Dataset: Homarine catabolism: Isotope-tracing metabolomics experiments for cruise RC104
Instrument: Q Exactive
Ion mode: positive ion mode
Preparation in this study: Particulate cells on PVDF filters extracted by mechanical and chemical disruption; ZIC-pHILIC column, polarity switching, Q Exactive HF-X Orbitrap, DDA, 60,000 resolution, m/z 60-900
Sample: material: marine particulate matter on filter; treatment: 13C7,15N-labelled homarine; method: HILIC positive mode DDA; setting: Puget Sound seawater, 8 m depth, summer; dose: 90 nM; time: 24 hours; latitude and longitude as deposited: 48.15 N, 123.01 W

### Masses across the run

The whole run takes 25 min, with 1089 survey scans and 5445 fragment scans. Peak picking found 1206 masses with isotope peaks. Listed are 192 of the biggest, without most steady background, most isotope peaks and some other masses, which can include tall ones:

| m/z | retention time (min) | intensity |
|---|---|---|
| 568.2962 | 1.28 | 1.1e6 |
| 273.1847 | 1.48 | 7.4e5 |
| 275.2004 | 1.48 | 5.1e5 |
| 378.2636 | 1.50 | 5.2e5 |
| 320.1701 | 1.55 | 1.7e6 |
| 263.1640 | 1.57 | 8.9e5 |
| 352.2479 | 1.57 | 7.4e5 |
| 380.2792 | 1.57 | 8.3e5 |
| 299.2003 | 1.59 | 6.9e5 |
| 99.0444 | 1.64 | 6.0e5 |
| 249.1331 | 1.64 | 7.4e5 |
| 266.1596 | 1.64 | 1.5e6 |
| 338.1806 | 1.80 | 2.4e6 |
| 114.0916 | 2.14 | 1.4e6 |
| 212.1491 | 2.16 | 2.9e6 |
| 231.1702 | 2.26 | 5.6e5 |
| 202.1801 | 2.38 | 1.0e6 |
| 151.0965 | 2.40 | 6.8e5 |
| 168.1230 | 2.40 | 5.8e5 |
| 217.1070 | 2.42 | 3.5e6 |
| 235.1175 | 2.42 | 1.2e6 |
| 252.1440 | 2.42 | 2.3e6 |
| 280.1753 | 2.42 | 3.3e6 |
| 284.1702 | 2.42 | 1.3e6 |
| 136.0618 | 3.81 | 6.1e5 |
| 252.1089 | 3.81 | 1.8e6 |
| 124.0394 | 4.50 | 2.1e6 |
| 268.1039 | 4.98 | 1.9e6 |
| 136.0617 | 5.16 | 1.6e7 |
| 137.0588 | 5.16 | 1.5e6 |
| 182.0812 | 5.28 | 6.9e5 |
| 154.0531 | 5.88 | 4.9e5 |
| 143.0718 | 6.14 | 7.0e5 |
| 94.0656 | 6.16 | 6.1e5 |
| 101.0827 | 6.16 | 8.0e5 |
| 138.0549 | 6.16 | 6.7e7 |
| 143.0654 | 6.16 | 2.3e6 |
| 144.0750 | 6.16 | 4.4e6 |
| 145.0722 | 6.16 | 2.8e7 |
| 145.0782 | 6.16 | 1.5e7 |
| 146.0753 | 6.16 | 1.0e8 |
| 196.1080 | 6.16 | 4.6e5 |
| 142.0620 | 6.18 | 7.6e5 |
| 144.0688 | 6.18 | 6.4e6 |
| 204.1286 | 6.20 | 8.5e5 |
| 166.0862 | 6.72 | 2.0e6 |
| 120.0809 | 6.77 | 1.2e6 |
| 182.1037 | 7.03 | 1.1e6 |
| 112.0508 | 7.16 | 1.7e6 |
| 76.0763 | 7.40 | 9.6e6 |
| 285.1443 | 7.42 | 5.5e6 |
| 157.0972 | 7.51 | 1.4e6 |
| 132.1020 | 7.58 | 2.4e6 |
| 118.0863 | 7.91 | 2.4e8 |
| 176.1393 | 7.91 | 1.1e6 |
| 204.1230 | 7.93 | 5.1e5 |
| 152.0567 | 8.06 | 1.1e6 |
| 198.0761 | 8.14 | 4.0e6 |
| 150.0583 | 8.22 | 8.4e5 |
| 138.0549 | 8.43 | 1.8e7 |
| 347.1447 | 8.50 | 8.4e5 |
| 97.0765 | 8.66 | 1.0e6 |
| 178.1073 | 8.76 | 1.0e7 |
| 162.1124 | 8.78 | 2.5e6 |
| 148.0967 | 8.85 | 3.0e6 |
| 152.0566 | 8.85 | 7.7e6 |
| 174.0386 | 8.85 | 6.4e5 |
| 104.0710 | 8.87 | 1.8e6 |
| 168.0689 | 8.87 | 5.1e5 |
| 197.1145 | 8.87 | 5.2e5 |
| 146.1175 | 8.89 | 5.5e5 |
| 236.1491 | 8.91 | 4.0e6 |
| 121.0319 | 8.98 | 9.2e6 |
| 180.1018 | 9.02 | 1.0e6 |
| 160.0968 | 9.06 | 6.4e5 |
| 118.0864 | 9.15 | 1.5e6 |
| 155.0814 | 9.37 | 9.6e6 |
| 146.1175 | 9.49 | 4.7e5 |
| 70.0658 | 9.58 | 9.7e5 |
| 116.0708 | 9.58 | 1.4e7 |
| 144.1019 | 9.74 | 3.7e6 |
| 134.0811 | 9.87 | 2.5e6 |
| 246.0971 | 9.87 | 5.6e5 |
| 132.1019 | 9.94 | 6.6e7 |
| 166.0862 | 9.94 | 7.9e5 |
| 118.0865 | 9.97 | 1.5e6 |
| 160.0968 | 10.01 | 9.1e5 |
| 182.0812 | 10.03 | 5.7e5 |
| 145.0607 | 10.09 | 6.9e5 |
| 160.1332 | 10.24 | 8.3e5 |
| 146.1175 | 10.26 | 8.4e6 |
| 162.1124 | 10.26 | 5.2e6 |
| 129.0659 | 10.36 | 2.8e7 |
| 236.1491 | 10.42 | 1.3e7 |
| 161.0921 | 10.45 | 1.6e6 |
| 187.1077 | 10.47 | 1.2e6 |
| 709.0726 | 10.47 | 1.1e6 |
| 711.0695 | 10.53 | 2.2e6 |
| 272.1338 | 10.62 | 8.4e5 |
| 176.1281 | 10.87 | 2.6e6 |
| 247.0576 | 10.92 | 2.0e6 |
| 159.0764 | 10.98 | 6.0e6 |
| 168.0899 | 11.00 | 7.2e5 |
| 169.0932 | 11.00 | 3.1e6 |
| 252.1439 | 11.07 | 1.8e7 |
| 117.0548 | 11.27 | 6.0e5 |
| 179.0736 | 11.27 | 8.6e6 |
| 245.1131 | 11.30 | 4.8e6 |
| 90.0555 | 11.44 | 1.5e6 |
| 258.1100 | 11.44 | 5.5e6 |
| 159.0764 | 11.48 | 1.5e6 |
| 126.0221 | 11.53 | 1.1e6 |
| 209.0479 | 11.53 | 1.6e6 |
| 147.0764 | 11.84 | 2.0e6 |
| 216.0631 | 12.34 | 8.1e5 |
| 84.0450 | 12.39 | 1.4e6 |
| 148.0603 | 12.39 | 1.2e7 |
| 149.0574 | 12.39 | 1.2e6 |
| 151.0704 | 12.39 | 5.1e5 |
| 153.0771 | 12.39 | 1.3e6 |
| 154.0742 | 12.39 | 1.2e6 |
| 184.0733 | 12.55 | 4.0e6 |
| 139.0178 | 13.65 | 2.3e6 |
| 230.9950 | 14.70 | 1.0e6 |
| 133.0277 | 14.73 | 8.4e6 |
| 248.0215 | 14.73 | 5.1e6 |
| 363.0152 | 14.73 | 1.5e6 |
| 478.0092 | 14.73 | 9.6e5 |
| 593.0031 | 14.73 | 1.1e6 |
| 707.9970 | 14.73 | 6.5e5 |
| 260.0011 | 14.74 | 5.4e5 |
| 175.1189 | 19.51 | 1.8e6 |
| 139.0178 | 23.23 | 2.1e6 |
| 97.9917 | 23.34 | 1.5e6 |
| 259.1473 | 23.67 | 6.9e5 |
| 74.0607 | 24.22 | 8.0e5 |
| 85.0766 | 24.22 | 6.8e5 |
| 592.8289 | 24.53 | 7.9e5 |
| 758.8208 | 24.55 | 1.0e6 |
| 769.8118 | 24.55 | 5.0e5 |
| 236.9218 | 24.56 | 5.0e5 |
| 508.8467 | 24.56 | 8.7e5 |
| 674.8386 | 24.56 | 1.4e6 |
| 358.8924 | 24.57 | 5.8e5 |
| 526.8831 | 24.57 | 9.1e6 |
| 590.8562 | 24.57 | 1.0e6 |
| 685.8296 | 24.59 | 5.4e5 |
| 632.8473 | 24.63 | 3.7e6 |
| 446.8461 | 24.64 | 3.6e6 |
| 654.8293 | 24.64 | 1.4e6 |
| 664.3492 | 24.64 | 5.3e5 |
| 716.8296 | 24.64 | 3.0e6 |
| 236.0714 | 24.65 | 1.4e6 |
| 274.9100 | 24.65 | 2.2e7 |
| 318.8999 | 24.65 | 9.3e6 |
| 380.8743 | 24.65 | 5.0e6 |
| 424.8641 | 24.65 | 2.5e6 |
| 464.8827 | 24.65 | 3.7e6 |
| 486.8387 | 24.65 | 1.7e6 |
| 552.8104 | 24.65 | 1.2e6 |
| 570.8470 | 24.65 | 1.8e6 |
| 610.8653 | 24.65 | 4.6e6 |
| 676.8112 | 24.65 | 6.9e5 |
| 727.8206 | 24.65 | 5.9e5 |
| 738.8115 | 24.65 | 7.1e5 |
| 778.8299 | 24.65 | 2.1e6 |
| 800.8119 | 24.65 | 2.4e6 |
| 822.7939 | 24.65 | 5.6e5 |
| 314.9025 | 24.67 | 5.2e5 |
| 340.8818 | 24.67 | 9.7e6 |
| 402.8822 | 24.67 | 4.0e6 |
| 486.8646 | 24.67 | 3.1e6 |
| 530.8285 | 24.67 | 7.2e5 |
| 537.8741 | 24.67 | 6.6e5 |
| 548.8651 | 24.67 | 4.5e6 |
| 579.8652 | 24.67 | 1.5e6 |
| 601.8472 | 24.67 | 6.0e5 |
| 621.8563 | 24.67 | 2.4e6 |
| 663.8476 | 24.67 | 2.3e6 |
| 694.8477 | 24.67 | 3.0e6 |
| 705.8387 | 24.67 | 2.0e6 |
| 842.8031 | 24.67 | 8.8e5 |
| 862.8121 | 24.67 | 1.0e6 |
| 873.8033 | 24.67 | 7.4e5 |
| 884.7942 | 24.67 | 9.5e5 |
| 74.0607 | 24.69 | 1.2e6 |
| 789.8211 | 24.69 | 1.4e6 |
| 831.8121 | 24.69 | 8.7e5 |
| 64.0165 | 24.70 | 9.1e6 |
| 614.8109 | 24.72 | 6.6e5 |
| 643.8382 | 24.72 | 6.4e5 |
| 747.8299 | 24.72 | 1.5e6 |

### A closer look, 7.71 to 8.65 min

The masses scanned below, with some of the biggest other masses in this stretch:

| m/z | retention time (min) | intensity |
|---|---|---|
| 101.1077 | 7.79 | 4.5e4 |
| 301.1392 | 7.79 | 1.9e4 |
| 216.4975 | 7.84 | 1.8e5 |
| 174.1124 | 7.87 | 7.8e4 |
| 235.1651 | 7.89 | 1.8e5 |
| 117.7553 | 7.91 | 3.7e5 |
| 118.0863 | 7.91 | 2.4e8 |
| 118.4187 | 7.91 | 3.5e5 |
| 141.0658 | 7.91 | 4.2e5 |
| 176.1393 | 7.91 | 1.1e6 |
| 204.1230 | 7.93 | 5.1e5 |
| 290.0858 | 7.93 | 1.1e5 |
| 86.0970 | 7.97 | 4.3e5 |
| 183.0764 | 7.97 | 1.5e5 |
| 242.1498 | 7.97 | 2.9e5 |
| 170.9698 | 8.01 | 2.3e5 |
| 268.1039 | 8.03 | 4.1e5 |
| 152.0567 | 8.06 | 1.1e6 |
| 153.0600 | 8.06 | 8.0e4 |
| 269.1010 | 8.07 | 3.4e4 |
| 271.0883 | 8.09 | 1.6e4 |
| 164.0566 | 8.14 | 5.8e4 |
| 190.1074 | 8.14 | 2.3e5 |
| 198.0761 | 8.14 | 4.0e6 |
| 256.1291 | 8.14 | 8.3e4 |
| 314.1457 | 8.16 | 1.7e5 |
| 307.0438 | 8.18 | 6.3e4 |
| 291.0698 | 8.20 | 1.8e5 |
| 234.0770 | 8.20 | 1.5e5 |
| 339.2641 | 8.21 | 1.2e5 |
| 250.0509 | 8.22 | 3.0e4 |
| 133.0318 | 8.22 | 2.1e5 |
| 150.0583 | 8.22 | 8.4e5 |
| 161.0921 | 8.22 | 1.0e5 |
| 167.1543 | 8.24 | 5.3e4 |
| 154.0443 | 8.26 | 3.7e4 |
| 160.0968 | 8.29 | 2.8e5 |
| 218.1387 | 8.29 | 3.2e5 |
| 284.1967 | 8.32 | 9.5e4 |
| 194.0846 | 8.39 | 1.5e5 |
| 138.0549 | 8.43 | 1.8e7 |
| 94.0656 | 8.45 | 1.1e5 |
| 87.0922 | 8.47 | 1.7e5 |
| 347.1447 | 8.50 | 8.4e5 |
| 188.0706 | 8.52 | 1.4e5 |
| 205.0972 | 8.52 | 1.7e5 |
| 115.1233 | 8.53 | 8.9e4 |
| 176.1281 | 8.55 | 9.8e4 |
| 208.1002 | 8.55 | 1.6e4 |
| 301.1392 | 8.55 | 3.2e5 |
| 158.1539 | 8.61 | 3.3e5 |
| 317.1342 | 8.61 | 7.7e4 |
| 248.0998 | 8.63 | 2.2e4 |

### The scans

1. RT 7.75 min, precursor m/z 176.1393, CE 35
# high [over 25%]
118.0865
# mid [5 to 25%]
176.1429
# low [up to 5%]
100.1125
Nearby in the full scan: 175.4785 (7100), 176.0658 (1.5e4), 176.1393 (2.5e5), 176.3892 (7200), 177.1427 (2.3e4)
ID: Tentative composition C7H18N3O2+. Confidence 0.70.
Chance of each structure for C7H17N3O2 [M+H]+: 3-[bis(2-hydroxyethyl)amino]propanimidamide, N=C(N)CCN(CCO)CCO 18%; something else 82%
Assigned peaks: 118.0865: C5H12NO2+ loss of C2H6N2

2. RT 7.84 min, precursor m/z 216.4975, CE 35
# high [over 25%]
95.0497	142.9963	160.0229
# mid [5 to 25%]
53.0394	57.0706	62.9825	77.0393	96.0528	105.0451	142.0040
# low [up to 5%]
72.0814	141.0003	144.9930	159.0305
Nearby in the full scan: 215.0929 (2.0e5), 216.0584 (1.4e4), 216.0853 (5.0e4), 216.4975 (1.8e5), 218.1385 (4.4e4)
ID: Unknown.

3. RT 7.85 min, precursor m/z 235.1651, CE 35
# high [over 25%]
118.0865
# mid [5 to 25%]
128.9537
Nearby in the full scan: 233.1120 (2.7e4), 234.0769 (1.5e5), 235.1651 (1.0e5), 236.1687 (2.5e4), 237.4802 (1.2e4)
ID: Composition C10H23N2O4+; not identified further. Confidence 0.96.
Assigned peaks: 118.0865: C5H12NO2+

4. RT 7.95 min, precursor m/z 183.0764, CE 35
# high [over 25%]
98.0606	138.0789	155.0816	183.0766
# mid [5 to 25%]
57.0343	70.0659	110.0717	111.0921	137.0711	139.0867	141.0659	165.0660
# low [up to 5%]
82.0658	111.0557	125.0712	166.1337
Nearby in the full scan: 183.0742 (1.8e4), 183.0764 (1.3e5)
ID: Composition C8H11N2O3+; not identified further. Confidence 0.98.
Assigned peaks: 57.0343: C3H5O+; 70.0659: C4H8N+; 82.0658: C5H8N+; 98.0606: C5H8NO+ loss of C3H3NO2; 111.0557: C5H7N2O+ loss of C3H4O2; 111.0921: C6H11N2+ loss of C2O3; 125.0712: C6H9N2O+ loss of C2H2O2; 137.0711: C7H9N2O+ loss of CH2O2; 138.0789: C7H10N2O+•; 139.0867: C7H11N2O+ loss of CO2; 141.0659: C6H9N2O2+ loss of C2H2O; 155.0816: C7H11N2O2+ loss of CO; 165.0660: C8H9N2O2+ loss of H2O; 183.0766: precursor

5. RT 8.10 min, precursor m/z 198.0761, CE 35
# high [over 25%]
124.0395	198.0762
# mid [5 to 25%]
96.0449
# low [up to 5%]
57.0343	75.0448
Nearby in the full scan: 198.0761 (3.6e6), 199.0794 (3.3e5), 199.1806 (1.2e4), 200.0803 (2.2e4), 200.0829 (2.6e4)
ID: Composition C9H12NO4+; not identified further. Possibly formed in the source. Confidence 0.99.
Assigned peaks: 96.0449: C5H6NO+; 124.0395: C6H6NO2+ loss of C3H6O2; 198.0762: precursor

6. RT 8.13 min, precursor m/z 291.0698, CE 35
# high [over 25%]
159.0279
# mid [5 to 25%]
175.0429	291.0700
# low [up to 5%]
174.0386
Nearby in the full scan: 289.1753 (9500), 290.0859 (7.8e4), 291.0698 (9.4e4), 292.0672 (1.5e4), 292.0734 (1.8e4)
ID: [M+Na]+ of C10H12N4O5, probably Inosine, O=c1nc[nH]c2c1ncn2C1OC(CO)C(O)C1O. Confidence 0.78.
Chance of each structure for C10H12N4O5 [M+Na]+: Inosine, O=c1nc[nH]c2c1ncn2C1OC(CO)C(O)C1O 78%; O=C1N=CN=C2C1C=NN2C1OC(CO)C(O)C1O 4%; something else 18%
Assigned peaks: 159.0279: C5H4N4NaO+; 174.0386: C4H9NNaO5+; 291.0700: precursor

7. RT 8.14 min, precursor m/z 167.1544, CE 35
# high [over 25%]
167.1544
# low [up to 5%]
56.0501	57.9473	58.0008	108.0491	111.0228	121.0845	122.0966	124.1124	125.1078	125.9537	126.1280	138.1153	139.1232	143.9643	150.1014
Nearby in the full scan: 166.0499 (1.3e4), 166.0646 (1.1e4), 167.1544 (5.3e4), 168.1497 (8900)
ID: Composition C10H19N2+; not identified further. Confidence 0.97.
Assigned peaks: 56.0501: C3H6N+; 122.0966: C8H12N+ loss of C2H7N; 124.1124: C8H14N+ loss of C2H5N; 125.1078: C7H13N2+ loss of C3H6; 126.1280: C8H16N+ loss of C2H3N; 139.1232: C8H15N2+ loss of C2H4; 167.1544: precursor

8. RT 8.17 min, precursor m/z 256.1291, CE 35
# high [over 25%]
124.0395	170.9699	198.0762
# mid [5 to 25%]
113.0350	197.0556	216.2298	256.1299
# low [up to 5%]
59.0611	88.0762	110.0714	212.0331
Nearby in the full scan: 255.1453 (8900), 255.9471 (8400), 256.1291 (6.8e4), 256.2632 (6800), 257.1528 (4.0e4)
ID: Mass differences fit C3H9N to 197.0556. Fragments with one fitting formula: 124.0395 C6H6NO2+, 113.0350 C4H5N2O2+.

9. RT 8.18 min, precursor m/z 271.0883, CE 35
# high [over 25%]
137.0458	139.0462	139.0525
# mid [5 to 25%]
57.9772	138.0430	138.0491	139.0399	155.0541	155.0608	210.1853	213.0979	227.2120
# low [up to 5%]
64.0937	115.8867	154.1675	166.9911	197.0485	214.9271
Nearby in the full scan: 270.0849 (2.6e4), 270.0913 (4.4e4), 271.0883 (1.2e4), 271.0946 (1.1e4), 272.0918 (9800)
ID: Mass differences fit C5H8O4 to 139.0462. The spectrum may be mixed.

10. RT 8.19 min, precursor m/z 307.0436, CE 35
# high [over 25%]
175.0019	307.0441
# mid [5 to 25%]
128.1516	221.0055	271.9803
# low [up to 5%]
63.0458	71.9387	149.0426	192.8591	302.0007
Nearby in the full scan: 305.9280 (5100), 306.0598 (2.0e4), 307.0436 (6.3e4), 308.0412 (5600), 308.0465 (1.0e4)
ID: Comes out with scan 6, and the two masses fit one molecule, C10H12N4O5, as [M+Na]+ there and [M+K]+ here. So this ion is probably C10H12KN4O5+.
Assigned peaks: 175.0019: C5H4KN4O+; 307.0441: precursor

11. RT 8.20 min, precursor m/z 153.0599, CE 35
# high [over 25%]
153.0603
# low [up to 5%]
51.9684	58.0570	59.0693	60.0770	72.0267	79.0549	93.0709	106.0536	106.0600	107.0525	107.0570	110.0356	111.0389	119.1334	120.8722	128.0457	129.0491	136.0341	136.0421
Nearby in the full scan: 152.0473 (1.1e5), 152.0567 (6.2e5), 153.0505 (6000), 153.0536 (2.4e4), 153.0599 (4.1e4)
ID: Composition C5H6N5O+; not identified further. The selected precursor is its M+1 isotope peak.

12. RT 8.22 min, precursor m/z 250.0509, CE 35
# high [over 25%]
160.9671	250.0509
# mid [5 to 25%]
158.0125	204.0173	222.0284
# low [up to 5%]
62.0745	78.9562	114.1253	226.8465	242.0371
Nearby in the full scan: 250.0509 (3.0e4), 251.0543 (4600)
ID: Composition C7H17KNO4S+; not identified further. This ion alone may not settle the call. Confidence 0.98.
Assigned peaks: 160.9671: C3H6KO3S+ loss of C4H11NO; 250.0509: precursor

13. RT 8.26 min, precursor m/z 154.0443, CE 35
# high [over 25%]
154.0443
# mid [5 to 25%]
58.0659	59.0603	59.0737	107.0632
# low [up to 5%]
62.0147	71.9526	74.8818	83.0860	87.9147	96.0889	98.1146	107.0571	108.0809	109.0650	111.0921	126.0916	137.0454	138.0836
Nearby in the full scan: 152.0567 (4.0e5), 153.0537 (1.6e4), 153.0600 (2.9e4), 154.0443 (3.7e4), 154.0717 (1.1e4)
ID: Fragments with one fitting formula: 109.0650 C7H9O+.

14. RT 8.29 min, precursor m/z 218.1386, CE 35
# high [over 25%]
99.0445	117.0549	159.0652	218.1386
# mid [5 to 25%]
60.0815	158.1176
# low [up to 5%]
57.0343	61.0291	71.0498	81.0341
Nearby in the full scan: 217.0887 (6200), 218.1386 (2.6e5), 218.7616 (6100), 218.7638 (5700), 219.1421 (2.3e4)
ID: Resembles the [M+H]+ spectrum of Carnitine (C[N+](C)(C)CC(O)CC(=O)[O-], m/z 162.1125); the precursor differs by +C3H4O. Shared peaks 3, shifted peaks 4. Likely C10H19NO4, observed as [M+H]+. The link is tentative.
Assigned peaks: 57.0343: C3H5O+; 60.0815: C3H10N+; 61.0291: C2H5O2+; 99.0445: C5H7O2+; 117.0549: C5H9O3+; 158.1176: C8H16NO2+ loss of C2H4O2; 159.0652: C7H11O4+ loss of C3H9N; 218.1386: precursor

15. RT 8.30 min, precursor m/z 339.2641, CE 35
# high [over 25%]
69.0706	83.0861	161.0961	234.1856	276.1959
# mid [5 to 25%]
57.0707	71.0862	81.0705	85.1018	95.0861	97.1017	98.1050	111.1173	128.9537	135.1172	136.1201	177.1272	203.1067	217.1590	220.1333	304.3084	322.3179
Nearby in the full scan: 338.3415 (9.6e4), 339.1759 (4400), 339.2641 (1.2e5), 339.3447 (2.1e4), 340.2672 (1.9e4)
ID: Candidate ion formulas, none certain: C19H35N2O3+, score 0.68. The first would be C19H34N2O3 as [M+H]+. If C19H35N2O3+: fragments: 276.1959 C17H26NO2+, 234.1856 C15H24NO+, 177.1272 C12H17O+, 161.0961 C11H13O+, 135.1172 C10H15+, 111.1173 C8H15+, 97.1017 C7H13+, 95.0861 C7H11+, 85.1018 C6H13+, 83.0861 C6H11+, 81.0705 C6H9+, 71.0862 C5H11+, 69.0706 C5H9+, 57.0707 C4H9+.

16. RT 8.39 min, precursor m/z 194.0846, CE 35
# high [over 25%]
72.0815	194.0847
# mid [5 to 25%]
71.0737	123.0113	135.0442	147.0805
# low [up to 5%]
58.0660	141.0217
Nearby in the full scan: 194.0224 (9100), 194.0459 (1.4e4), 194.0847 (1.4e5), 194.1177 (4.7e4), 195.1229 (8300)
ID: Tentative composition C7H16NO3S+. Confidence 0.77.
Assigned peaks: 58.0660: C3H8N+; 72.0815: C4H10N+; 123.0113: C3H7O3S+ loss of C4H9N; 194.0847: precursor

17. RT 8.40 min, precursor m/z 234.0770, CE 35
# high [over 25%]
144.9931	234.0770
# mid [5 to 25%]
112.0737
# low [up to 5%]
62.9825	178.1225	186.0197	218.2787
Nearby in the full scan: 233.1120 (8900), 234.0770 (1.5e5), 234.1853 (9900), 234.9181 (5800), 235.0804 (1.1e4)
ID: [M+Na]+ of C7H17NO4S; best candidate, uncertain: C[N+](C)(CCO)CCCS(=O)(=O)[O-]. Confidence 0.54.
Chance of each structure for C7H17NO4S [M+Na]+: C[N+](C)(CCO)CCCS(=O)(=O)[O-] 54%; something else 46%
Assigned peaks: 112.0737: C4H11NNaO+; 144.9931: C3H6NaO3S+ loss of C4H11NO; 234.0770: precursor

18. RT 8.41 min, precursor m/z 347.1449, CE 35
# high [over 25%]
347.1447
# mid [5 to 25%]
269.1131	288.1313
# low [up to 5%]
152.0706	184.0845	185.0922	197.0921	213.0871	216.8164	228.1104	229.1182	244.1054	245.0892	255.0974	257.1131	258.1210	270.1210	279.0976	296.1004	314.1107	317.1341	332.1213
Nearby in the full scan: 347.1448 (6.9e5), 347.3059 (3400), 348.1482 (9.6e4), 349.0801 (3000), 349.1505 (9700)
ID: Likely formula C14H22N2O8 ([M+H]+, ion C14H23N2O8+). Confidence 0.99.
Chance of each structure for C14H22N2O8 [M+H]+: Porphyra-334, COC1=C(NC(C(=O)O)C(C)O)CC(O)(CO)CC1=NCC(=O)O 12%; something else 88%
Assigned peaks: 152.0706: C8H10NO2+; 184.0845: C8H12N2O3+•; 185.0922: C8H13N2O3+; 197.0921: C9H13N2O3+; 213.0871: C9H13N2O4+; 228.1104: C10H16N2O4+•; 229.1182: C10H17N2O4+; 244.1054: C10H16N2O5+•; 245.0892: C10H15NO6+•; 255.0974: C11H15N2O5+ loss of C3H8O3; 257.1131: C11H17N2O5+ loss of C3H6O3; 258.1210: C11H18N2O5+•; 269.1131: C12H17N2O5+ loss of C2H6O3; 270.1210: C12H18N2O5+•; 279.0976: C13H15N2O5+; 296.1004: C13H16N2O6+•; 347.1447: precursor

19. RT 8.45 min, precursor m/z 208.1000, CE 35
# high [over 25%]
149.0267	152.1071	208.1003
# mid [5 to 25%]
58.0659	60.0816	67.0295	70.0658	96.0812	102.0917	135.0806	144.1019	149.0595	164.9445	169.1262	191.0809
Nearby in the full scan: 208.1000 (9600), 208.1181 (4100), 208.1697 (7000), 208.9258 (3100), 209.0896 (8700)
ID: Tentative composition C8H18NO3S+. Confidence 0.53. The spectrum may be mixed.
Assigned peaks: 58.0659: C3H8N+; 60.0816: C3H10N+; 70.0658: C4H8N+; 96.0812: C6H10N+; 102.0917: C5H12NO+; 144.1019: C7H14NO2+ loss of CH4OS; 149.0267: C5H9O3S+ loss of C3H9N; 208.1003: precursor

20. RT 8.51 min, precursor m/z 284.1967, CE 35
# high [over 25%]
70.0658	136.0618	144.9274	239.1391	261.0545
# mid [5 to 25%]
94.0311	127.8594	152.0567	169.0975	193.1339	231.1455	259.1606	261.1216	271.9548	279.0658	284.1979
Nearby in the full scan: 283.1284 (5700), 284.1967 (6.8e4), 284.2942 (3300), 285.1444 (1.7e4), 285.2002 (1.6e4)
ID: Tentative composition C14H26N3O3+. This scan alone may not settle the call.

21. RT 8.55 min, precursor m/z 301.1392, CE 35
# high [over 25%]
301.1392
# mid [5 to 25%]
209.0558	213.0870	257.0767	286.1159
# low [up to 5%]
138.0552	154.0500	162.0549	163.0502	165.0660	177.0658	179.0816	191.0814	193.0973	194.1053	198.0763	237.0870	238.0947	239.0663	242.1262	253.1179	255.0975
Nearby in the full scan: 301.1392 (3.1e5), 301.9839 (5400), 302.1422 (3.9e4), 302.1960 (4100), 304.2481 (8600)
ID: Likely formula C13H20N2O6 ([M+H]+, ion C13H21N2O6+). Confidence 0.97.
Assigned peaks: 138.0552: C7H8NO2+; 163.0502: C8H7N2O2+; 165.0660: C8H9N2O2+; 191.0814: C10H11N2O2+; 193.0973: C10H13N2O2+; 213.0870: C9H13N2O4+ loss of C4H8O2; 237.0870: C11H13N2O4+; 239.0663: C10H11N2O5+; 242.1262: C11H18N2O4+•; 255.0975: C11H15N2O5+ loss of C2H6O; 257.0767: C10H13N2O6+ loss of C3H8; 286.1159: C12H18N2O6+•; 301.1392: precursor

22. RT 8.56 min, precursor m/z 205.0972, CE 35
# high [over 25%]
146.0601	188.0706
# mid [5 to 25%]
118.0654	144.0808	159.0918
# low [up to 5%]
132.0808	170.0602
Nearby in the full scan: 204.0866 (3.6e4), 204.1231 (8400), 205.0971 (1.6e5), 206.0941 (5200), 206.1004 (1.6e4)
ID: Level 2: Tryptophan | C11H12N2O2 | [M+H]+ | NC(Cc1c[nH]c2ccccc12)C(=O)O Could also be O=C(O)CNCc1c[nH]c2ccccc12.
Assigned peaks: 118.0654: C8H8N+ loss of C3H5NO2; 132.0808: C9H10N+ loss of C2H3NO2; 144.0808: C10H10N+ loss of CH3NO2; 146.0601: C9H8NO+ loss of C2H5NO; 159.0918: C10H11N2+ loss of CH2O2; 170.0602: C11H8NO+ loss of H2O + NH3; 188.0706: C11H10NO2+ loss of NH3

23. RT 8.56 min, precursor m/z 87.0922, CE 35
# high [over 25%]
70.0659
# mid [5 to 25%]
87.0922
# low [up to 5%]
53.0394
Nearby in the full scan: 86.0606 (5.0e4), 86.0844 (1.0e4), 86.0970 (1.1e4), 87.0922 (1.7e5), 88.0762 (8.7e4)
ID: Likely formula C4H10N2 ([M+H]+, ion C4H11N2+). Confidence 0.87.
Assigned peaks: 70.0659: C4H8N+ loss of NH3; 87.0922: precursor

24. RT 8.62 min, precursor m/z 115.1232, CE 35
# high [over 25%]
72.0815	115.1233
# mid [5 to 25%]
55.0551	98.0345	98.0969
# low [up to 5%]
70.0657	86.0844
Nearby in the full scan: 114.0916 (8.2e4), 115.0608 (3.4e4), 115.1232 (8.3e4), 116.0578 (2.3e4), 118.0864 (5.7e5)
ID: Likely formula C6H14N2 ([M+H]+, ion C6H15N2+). Confidence 0.72.
Chance of each structure for C6H14N2 [M+H]+: 2,4,5-trimethylimidazolidine, CC1NC(C)C(C)N1 5%; 2-methyl-1,3-diazepane, CC1NCCCCN1 4%; N'-ethenylbutane-1,4-diamine, C=CNCCCCN 4%; 2-(aziridin-1-yl)-2-methylpropan-1-amine, CC(C)(CN)N1CC1 3%; something else 84%
Assigned peaks: 55.0551: C4H7+ loss of C2H8N2; 72.0815: C4H10N+ loss of C2H5N; 98.0969: C6H12N+ loss of NH3; 115.1233: precursor

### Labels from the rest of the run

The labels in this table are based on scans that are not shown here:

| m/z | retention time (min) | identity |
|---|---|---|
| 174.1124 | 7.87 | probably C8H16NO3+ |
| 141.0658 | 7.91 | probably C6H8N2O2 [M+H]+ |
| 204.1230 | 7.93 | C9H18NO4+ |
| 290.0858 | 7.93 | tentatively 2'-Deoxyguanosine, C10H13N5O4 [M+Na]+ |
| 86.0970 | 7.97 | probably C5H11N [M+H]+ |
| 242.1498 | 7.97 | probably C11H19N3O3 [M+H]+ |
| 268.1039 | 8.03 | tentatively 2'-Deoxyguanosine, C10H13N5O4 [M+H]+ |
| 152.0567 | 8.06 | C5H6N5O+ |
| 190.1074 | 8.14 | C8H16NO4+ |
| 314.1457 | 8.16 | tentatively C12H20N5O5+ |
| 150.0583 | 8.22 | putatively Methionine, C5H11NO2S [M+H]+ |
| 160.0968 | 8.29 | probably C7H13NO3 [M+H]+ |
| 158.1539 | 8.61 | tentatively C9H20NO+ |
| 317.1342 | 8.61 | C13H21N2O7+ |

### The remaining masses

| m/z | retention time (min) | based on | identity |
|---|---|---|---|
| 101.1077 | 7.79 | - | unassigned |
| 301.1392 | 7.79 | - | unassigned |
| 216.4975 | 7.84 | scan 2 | unassigned |
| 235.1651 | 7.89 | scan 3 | C10H23N2O4+ |
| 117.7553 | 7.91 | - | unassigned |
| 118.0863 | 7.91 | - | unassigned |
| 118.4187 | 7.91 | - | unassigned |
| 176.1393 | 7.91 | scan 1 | tentatively C7H18N3O2+ |
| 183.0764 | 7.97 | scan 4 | C8H11N2O3+ |
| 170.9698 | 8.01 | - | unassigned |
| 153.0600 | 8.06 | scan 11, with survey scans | probably an isotope peak of 150.0583 |
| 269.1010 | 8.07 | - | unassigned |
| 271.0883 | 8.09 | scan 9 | unassigned |
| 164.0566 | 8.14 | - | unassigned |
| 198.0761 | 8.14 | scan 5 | C9H12NO4+ |
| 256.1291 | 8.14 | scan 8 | unassigned |
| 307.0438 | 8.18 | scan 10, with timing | probably [M+K]+ of the molecule that gives 291.0698 (likely Inosine) |
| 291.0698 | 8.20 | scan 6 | likely Inosine, C10H12N4O5 [M+Na]+ |
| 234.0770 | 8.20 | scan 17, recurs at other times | tentatively C[N+](C)(CCO)CCCS(=O)(=O)[O-], C7H17NO4S [M+Na]+, usually a lab contaminant (perhaps background, or a peak's tail) |
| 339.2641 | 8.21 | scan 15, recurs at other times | unassigned (perhaps background, or a peak's tail) |
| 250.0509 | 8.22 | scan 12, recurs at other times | probably C7H17KNO4S+ (perhaps background, or a peak's tail) |
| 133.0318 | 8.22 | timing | probably [M+H-NH3]+ of the molecule that gives 150.0583 (putatively Methionine) |
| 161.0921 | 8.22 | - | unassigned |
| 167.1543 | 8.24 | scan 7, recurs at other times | C10H19N2+ (perhaps background, or a peak's tail) |
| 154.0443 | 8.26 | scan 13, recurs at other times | unassigned (perhaps background, or a peak's tail) |
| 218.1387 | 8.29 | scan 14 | probably C10H19NO4 [M+H]+ |
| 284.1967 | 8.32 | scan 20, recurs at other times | tentatively C14H26N3O3+ (perhaps background, or a peak's tail) |
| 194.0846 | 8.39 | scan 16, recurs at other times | tentatively C7H16NO3S+ (perhaps background, or a peak's tail) |
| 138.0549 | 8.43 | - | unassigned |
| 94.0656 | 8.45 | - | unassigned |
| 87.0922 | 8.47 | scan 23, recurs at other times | probably C4H10N2 [M+H]+ (perhaps background, or a peak's tail) |
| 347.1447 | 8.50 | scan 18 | probably C14H22N2O8 [M+H]+ |
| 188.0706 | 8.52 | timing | probably [M+H-NH3]+ of the molecule that gives 205.0972 (putatively Tryptophan or an isomer) |
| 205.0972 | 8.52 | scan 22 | putatively Tryptophan or an isomer, C11H12N2O2 [M+H]+ |
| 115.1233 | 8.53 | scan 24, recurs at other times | probably C6H14N2 [M+H]+ (perhaps background, or a peak's tail) |
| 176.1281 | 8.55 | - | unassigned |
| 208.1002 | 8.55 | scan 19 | tentatively C8H18NO3S+ (the spectrum may be mixed) |
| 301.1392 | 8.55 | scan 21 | probably C13H20N2O6 [M+H]+ |
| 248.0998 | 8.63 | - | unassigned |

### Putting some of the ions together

- At 8.20 min, 2 masses probably come from one molecule, likely Inosine (C10H12N4O5): 291.0698 [M+Na]+ and 307.0438 [M+K]+.
- At 8.22 min, 2 masses probably come from one molecule, putatively Methionine (C5H11NO2S): 150.0583 [M+H]+ and 133.0318 [M+H-NH3]+.
- At 8.52 min, 2 masses probably come from one molecule, putatively Tryptophan or an isomer (C11H12N2O2): 205.0972 [M+H]+ and 188.0706 [M+H-NH3]+.